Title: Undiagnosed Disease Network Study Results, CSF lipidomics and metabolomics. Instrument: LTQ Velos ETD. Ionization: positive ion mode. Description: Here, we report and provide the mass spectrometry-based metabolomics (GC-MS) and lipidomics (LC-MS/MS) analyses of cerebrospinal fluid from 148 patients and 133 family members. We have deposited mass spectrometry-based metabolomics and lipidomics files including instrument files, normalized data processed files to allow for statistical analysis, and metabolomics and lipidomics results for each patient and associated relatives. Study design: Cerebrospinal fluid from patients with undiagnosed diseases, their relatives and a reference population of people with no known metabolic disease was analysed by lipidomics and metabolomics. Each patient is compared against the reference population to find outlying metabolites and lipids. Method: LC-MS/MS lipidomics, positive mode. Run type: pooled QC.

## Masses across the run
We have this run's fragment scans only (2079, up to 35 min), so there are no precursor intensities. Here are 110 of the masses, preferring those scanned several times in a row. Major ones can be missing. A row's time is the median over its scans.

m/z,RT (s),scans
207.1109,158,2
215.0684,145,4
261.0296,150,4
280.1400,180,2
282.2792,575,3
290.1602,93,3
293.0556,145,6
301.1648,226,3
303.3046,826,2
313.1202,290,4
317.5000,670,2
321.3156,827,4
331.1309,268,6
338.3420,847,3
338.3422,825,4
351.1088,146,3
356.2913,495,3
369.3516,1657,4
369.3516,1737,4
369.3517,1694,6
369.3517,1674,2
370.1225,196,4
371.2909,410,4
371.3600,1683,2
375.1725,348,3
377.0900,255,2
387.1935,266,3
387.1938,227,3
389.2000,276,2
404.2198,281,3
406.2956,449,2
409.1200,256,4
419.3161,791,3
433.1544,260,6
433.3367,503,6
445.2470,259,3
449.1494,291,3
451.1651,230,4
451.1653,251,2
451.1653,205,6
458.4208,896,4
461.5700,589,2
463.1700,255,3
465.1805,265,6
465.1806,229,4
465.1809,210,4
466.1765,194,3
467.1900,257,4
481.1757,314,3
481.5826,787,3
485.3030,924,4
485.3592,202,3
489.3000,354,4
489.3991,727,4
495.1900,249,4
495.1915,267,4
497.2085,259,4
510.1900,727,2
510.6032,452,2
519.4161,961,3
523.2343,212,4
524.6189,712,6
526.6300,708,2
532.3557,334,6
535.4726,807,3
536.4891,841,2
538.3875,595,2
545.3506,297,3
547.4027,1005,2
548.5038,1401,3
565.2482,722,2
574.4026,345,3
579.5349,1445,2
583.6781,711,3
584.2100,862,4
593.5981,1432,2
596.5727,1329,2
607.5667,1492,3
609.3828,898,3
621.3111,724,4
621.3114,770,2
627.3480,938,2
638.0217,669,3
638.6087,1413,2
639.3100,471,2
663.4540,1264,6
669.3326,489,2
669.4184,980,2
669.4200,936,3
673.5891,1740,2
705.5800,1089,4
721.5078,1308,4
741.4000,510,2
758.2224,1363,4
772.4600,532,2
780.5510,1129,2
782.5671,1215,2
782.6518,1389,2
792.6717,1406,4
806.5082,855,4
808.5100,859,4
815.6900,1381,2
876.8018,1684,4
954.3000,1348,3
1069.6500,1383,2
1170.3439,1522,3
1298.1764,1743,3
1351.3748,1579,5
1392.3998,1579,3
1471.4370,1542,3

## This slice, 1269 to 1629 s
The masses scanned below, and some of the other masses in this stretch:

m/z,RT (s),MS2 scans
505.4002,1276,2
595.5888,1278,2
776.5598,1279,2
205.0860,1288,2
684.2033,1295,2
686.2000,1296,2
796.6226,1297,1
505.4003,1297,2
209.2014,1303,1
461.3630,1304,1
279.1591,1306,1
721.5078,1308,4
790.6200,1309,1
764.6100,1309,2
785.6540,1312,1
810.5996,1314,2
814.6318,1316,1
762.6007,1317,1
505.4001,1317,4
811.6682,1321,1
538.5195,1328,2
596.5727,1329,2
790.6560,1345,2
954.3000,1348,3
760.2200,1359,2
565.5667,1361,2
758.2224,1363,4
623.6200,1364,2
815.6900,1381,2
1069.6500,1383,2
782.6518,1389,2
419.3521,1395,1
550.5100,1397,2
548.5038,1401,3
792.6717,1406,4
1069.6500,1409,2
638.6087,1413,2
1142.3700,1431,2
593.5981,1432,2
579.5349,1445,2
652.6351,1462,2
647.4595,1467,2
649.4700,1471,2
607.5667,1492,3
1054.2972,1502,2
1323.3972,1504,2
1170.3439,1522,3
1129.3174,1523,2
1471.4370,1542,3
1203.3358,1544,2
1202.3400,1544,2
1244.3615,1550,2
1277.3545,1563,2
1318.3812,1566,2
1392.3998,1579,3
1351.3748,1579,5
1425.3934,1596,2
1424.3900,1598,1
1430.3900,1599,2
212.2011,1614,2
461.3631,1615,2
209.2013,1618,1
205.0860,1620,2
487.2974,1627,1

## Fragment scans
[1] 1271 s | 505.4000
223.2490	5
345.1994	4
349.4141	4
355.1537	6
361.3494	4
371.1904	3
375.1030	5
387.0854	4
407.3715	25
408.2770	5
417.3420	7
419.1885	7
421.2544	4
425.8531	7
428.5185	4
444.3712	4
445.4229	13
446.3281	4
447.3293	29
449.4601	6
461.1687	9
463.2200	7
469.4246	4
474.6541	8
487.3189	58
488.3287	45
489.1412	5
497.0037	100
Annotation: Ion formula probably C30H53N2O4+. A better scan would help confirm this. Some main peaks are unassigned, so the spectrum may be mixed.

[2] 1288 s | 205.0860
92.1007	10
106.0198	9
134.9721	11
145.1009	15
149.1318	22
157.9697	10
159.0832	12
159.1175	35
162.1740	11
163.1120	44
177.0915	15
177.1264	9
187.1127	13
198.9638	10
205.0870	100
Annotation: Composition C12H13O3+; not identified further. A better scan would help confirm this.

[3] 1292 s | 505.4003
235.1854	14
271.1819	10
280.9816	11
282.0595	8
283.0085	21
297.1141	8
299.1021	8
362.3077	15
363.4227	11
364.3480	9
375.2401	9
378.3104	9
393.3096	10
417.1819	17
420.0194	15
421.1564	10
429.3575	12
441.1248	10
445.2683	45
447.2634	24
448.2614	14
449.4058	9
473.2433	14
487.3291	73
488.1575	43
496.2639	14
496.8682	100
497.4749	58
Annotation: Ion formula probably C30H53N2O4+. A better scan would help confirm this.

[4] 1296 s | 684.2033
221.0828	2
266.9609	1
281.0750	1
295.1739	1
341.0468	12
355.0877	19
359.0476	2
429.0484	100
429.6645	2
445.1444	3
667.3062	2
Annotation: Reads as siloxane background ion. A better scan would help confirm this. Confidence 0.93.

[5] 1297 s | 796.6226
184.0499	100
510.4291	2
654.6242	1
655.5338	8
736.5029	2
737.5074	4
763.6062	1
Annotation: Ion formula probably C46H87NO7P+. Confidence 0.63.

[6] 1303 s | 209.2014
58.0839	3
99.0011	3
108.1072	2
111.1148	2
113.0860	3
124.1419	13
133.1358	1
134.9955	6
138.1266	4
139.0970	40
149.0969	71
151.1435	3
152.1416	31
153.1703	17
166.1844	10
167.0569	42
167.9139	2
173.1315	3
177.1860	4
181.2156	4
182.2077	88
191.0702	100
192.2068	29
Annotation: Composition C13H25N2+; not identified further. A better scan would help confirm this. Some main peaks are unassigned, so the spectrum may be mixed.

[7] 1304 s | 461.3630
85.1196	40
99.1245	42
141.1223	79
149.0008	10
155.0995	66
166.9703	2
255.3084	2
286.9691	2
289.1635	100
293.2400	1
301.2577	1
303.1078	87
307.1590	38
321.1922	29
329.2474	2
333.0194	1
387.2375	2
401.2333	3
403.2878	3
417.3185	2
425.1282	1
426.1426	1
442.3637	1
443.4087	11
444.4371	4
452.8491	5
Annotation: Composition C29H49O4+; not identified further. A better scan would help confirm this. Some main peaks are unassigned, so the spectrum may be mixed.

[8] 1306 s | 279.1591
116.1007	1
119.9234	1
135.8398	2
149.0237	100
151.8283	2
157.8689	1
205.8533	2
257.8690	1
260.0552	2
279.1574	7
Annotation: Likely formula C16H22O4 ([M+H]+, ion C16H23O4+). Confidence 0.84. Likely class: Benzene and substituted derivatives.
Assigned peaks: 149.0237 C8H5O3+ (loss of C8H18O); 279.1574 precursor
Chance of each structure for C16H22O4 [M+H]+: Dibutyl phthalate, CCCCOC(=O)c1ccccc1C(=O)OCCCC, p=34%; Diisobutyl phthalate, CC(C)COC(=O)c1ccccc1C(=O)OCC(C)C, p=6%; Octyl hydrogen phthalate, CCCCCCCCOC(=O)c1ccccc1C(=O)O, p=6%; none of these, p=54%

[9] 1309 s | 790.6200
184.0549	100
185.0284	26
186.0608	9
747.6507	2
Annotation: Ion formula probably C47H84NO8+. A better scan would help confirm this. Some main peaks are unassigned, so the spectrum may be mixed.

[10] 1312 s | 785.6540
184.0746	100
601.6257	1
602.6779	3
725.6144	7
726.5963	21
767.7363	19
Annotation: Fragments are those of a sphingomyelin. Mass fits SM 40:2;O2, C45H89N2O6P, as [M+H]+.
Assigned peaks: 184.0746 C5H15NO4P+

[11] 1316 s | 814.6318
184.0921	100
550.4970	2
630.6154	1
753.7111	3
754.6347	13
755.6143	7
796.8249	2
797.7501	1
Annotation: Ion formula probably C46H89NO8P+. A better scan would help confirm this. Some main peaks are unassigned, so the spectrum may be mixed.

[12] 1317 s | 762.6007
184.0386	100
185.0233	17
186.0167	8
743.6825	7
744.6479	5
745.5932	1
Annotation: Composition C42H85NO8P+; not identified further. A better scan would help confirm this.

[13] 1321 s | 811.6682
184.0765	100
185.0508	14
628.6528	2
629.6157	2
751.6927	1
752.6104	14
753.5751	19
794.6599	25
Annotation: Likely the lipid SM 42:3;O2 (C47H91N2O6P, [M+H]+). Confidence 0.82.
Assigned peaks: 184.0765 C12H10NO+; 752.6104 C45H85O6P+•

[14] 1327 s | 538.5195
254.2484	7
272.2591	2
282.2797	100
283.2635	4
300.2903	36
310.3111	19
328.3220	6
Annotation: Likely formula C34H67NO3 ([M+H]+, ion C34H68NO3+). Confidence 0.98. Likely class: Fatty Acyls.
Assigned peaks: 254.2484 C16H32NO+; 282.2797 C18H36NO+; 300.2903 C18H38NO2+; 310.3111 C20H40NO+; 328.3220 C20H42NO2+
Chance of each structure for C34H67NO3 [M+H]+: 2-(hexadecanoylamino)ethyl hexadecanoate, CCCCCCCCCCCCCCCC(=O)NCCOC(=O)CCCCCCCCCCCCCCC, p=25%; N-hexadecanoyl-N-(2-hydroxyethyl)hexadecanamide, CCCCCCCCCCCCCCCC(=O)N(CCO)C(=O)CCCCCCCCCCCCCCC, p=6%; none of these, p=69%

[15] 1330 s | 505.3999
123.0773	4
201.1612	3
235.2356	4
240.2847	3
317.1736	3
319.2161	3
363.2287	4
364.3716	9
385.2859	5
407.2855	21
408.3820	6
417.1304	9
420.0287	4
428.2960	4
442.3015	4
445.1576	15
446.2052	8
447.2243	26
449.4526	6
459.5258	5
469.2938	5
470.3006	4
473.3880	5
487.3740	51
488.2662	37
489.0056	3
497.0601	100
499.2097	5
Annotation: Ion formula probably C30H53N2O4+. A better scan would help confirm this. Some main peaks are unassigned, so the spectrum may be mixed.

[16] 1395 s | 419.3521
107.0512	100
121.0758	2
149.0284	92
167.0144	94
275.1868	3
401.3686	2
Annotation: Ion formula probably C27H47O3+. A better scan would help confirm this. Some main peaks are unassigned, so the spectrum may be mixed.

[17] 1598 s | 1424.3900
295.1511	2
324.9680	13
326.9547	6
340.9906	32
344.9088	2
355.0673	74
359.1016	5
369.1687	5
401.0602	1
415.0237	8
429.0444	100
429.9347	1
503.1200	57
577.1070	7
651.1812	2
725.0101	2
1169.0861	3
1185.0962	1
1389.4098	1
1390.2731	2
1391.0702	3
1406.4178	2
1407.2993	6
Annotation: Reads as siloxane background ion. A better scan would help confirm this. Confidence 0.93.

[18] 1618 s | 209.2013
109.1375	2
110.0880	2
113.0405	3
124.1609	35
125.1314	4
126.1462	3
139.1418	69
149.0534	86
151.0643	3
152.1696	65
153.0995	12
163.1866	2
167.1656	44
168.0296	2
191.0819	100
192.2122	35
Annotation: Composition C13H25N2+; not identified further. A better scan would help confirm this.

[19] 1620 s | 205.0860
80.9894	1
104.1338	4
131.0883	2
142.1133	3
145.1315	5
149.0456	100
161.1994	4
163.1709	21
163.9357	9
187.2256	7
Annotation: Ion formula probably C12H13O3+. A better scan would help confirm this. Some main peaks are unassigned, so the spectrum may be mixed.

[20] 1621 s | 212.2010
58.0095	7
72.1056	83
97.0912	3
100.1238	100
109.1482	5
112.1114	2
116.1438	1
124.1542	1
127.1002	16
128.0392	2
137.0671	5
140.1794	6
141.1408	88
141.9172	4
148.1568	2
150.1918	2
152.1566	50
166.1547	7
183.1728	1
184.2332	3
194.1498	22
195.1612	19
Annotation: Ion formula probably C13H26NO+.

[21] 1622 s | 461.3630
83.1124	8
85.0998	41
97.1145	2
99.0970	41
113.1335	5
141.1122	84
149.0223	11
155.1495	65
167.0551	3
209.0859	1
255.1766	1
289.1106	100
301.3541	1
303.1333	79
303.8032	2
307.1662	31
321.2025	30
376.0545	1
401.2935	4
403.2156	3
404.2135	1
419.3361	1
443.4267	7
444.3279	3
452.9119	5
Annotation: Ion formula probably C29H49O4+. This ion alone may not settle the call. Some main peaks are unassigned, so the spectrum may be mixed.

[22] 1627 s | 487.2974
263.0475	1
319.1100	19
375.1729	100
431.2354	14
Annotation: Tentatively CC(C)(C)c1cc2c(c(C(C)(C)C)c1)OP(=O)(O)Oc1c(cc(C(C)(C)C)cc1C(C)(C)C)C2 (C29H43O4P, [M+H]+). Confidence 0.54. Likely class: Organic phosphoric acids and derivatives.
Assigned peaks: 319.1100 C17H20O4P+ (loss of C12H24); 375.1729 C21H28O4P+ (loss of C8H16); 431.2354 C25H36O4P+ (loss of C4H8)
Chance of each structure for C29H43O4P [M+H]+: CC(C)(C)c1cc2c(c(C(C)(C)C)c1)OP(=O)(O)Oc1c(cc(C(C)(C)C)cc1C(C)(C)C)C2, p=54%; CC(C)(C)c1ccc2c(C(C)(C)C)c1Cc1c(C(C)(C)C)ccc(c1C(C)(C)C)OP(=O)(O)O2, p=4%; COP1(=O)Oc2c(cc(C(C)(C)C)cc2C(C)(C)C)-c2cc(C(C)(C)C)cc(C(C)(C)C)c2O1, p=4%; CC(C)(C)c1cc2c(c(C(C)(C)C)c1)Cc1c(cc(C(C)(C)C)cc1C(C)(C)C)OP(=O)(O)O2, p=4%; none of these, p=34%

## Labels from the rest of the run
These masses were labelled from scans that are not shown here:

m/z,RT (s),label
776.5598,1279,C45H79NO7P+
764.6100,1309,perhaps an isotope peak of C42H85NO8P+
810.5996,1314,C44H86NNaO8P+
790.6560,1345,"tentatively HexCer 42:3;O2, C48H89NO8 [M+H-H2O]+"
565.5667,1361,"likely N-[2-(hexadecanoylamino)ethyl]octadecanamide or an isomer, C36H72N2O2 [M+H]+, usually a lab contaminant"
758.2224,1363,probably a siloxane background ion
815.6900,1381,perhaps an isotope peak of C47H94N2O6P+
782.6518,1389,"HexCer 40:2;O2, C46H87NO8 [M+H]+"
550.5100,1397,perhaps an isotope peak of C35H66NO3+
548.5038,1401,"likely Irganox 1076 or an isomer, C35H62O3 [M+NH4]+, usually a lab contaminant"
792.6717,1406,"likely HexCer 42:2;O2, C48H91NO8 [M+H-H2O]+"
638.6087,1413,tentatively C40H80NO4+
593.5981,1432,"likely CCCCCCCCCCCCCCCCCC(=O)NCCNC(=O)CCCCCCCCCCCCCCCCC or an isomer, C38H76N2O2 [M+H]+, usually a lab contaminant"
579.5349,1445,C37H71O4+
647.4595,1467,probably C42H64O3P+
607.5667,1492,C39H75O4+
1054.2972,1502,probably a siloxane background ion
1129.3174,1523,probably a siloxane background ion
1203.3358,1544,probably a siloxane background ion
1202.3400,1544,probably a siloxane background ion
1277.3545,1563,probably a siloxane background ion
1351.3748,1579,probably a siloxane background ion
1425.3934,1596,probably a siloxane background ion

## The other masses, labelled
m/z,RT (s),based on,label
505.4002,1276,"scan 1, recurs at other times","tentatively C30H53N2O4+ (the spectrum may be mixed) (perhaps background, or a peak's tail)"
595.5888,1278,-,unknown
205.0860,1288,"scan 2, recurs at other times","probably C12H13O3+ (perhaps background, or a peak's tail)"
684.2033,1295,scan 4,probably a siloxane background ion
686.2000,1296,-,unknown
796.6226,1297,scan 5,tentatively C46H87NO7P+
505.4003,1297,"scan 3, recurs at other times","tentatively C30H53N2O4+ (perhaps background, or a peak's tail)"
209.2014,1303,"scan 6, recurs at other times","probably C13H25N2+ (the spectrum may be mixed) (perhaps background, or a peak's tail)"
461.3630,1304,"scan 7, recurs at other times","probably C29H49O4+ (the spectrum may be mixed) (perhaps background, or a peak's tail)"
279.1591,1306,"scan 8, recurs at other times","probably C16H22O4 [M+H]+ (perhaps background, or a peak's tail)"
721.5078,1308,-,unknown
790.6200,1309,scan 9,tentatively C47H84NO8+ (the spectrum may be mixed)
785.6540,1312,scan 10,"SM 40:2;O2, C45H89N2O6P [M+H]+"
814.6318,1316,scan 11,tentatively C46H89NO8P+ (the spectrum may be mixed)
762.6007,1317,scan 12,probably C42H85NO8P+
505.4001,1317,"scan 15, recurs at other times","tentatively C30H53N2O4+ (the spectrum may be mixed) (perhaps background, or a peak's tail)"
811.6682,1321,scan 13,"likely SM 42:3;O2, C47H91N2O6P [M+H]+"
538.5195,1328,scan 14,probably C34H67NO3 [M+H]+
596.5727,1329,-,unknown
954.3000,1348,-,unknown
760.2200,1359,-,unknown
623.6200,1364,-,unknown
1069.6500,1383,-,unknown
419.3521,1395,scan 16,tentatively C27H47O3+ (the spectrum may be mixed)
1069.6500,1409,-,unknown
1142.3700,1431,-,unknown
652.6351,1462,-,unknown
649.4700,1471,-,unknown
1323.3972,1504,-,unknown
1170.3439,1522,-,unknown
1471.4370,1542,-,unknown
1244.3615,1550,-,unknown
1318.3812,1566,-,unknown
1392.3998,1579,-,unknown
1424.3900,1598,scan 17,probably a siloxane background ion
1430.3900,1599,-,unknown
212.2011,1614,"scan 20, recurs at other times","tentatively C13H26NO+ (perhaps background, or a peak's tail)"
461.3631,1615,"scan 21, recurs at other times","tentatively C29H49O4+ (the spectrum may be mixed) (perhaps background, or a peak's tail)"
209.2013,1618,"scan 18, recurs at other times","probably C13H25N2+ (perhaps background, or a peak's tail)"
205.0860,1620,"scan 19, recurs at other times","tentatively C12H13O3+ (the spectrum may be mixed) (perhaps background, or a peak's tail)"
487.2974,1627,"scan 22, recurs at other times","tentatively CC(C)(C)c1cc2c(c(C(C)(C)C)c1)OP(=O)(O)Oc1c(cc(C(C)(C)C)cc1C(C)(C)C)C2, C29H43O4P [M+H]+, usually a lab contaminant (perhaps background, or a peak's tail)"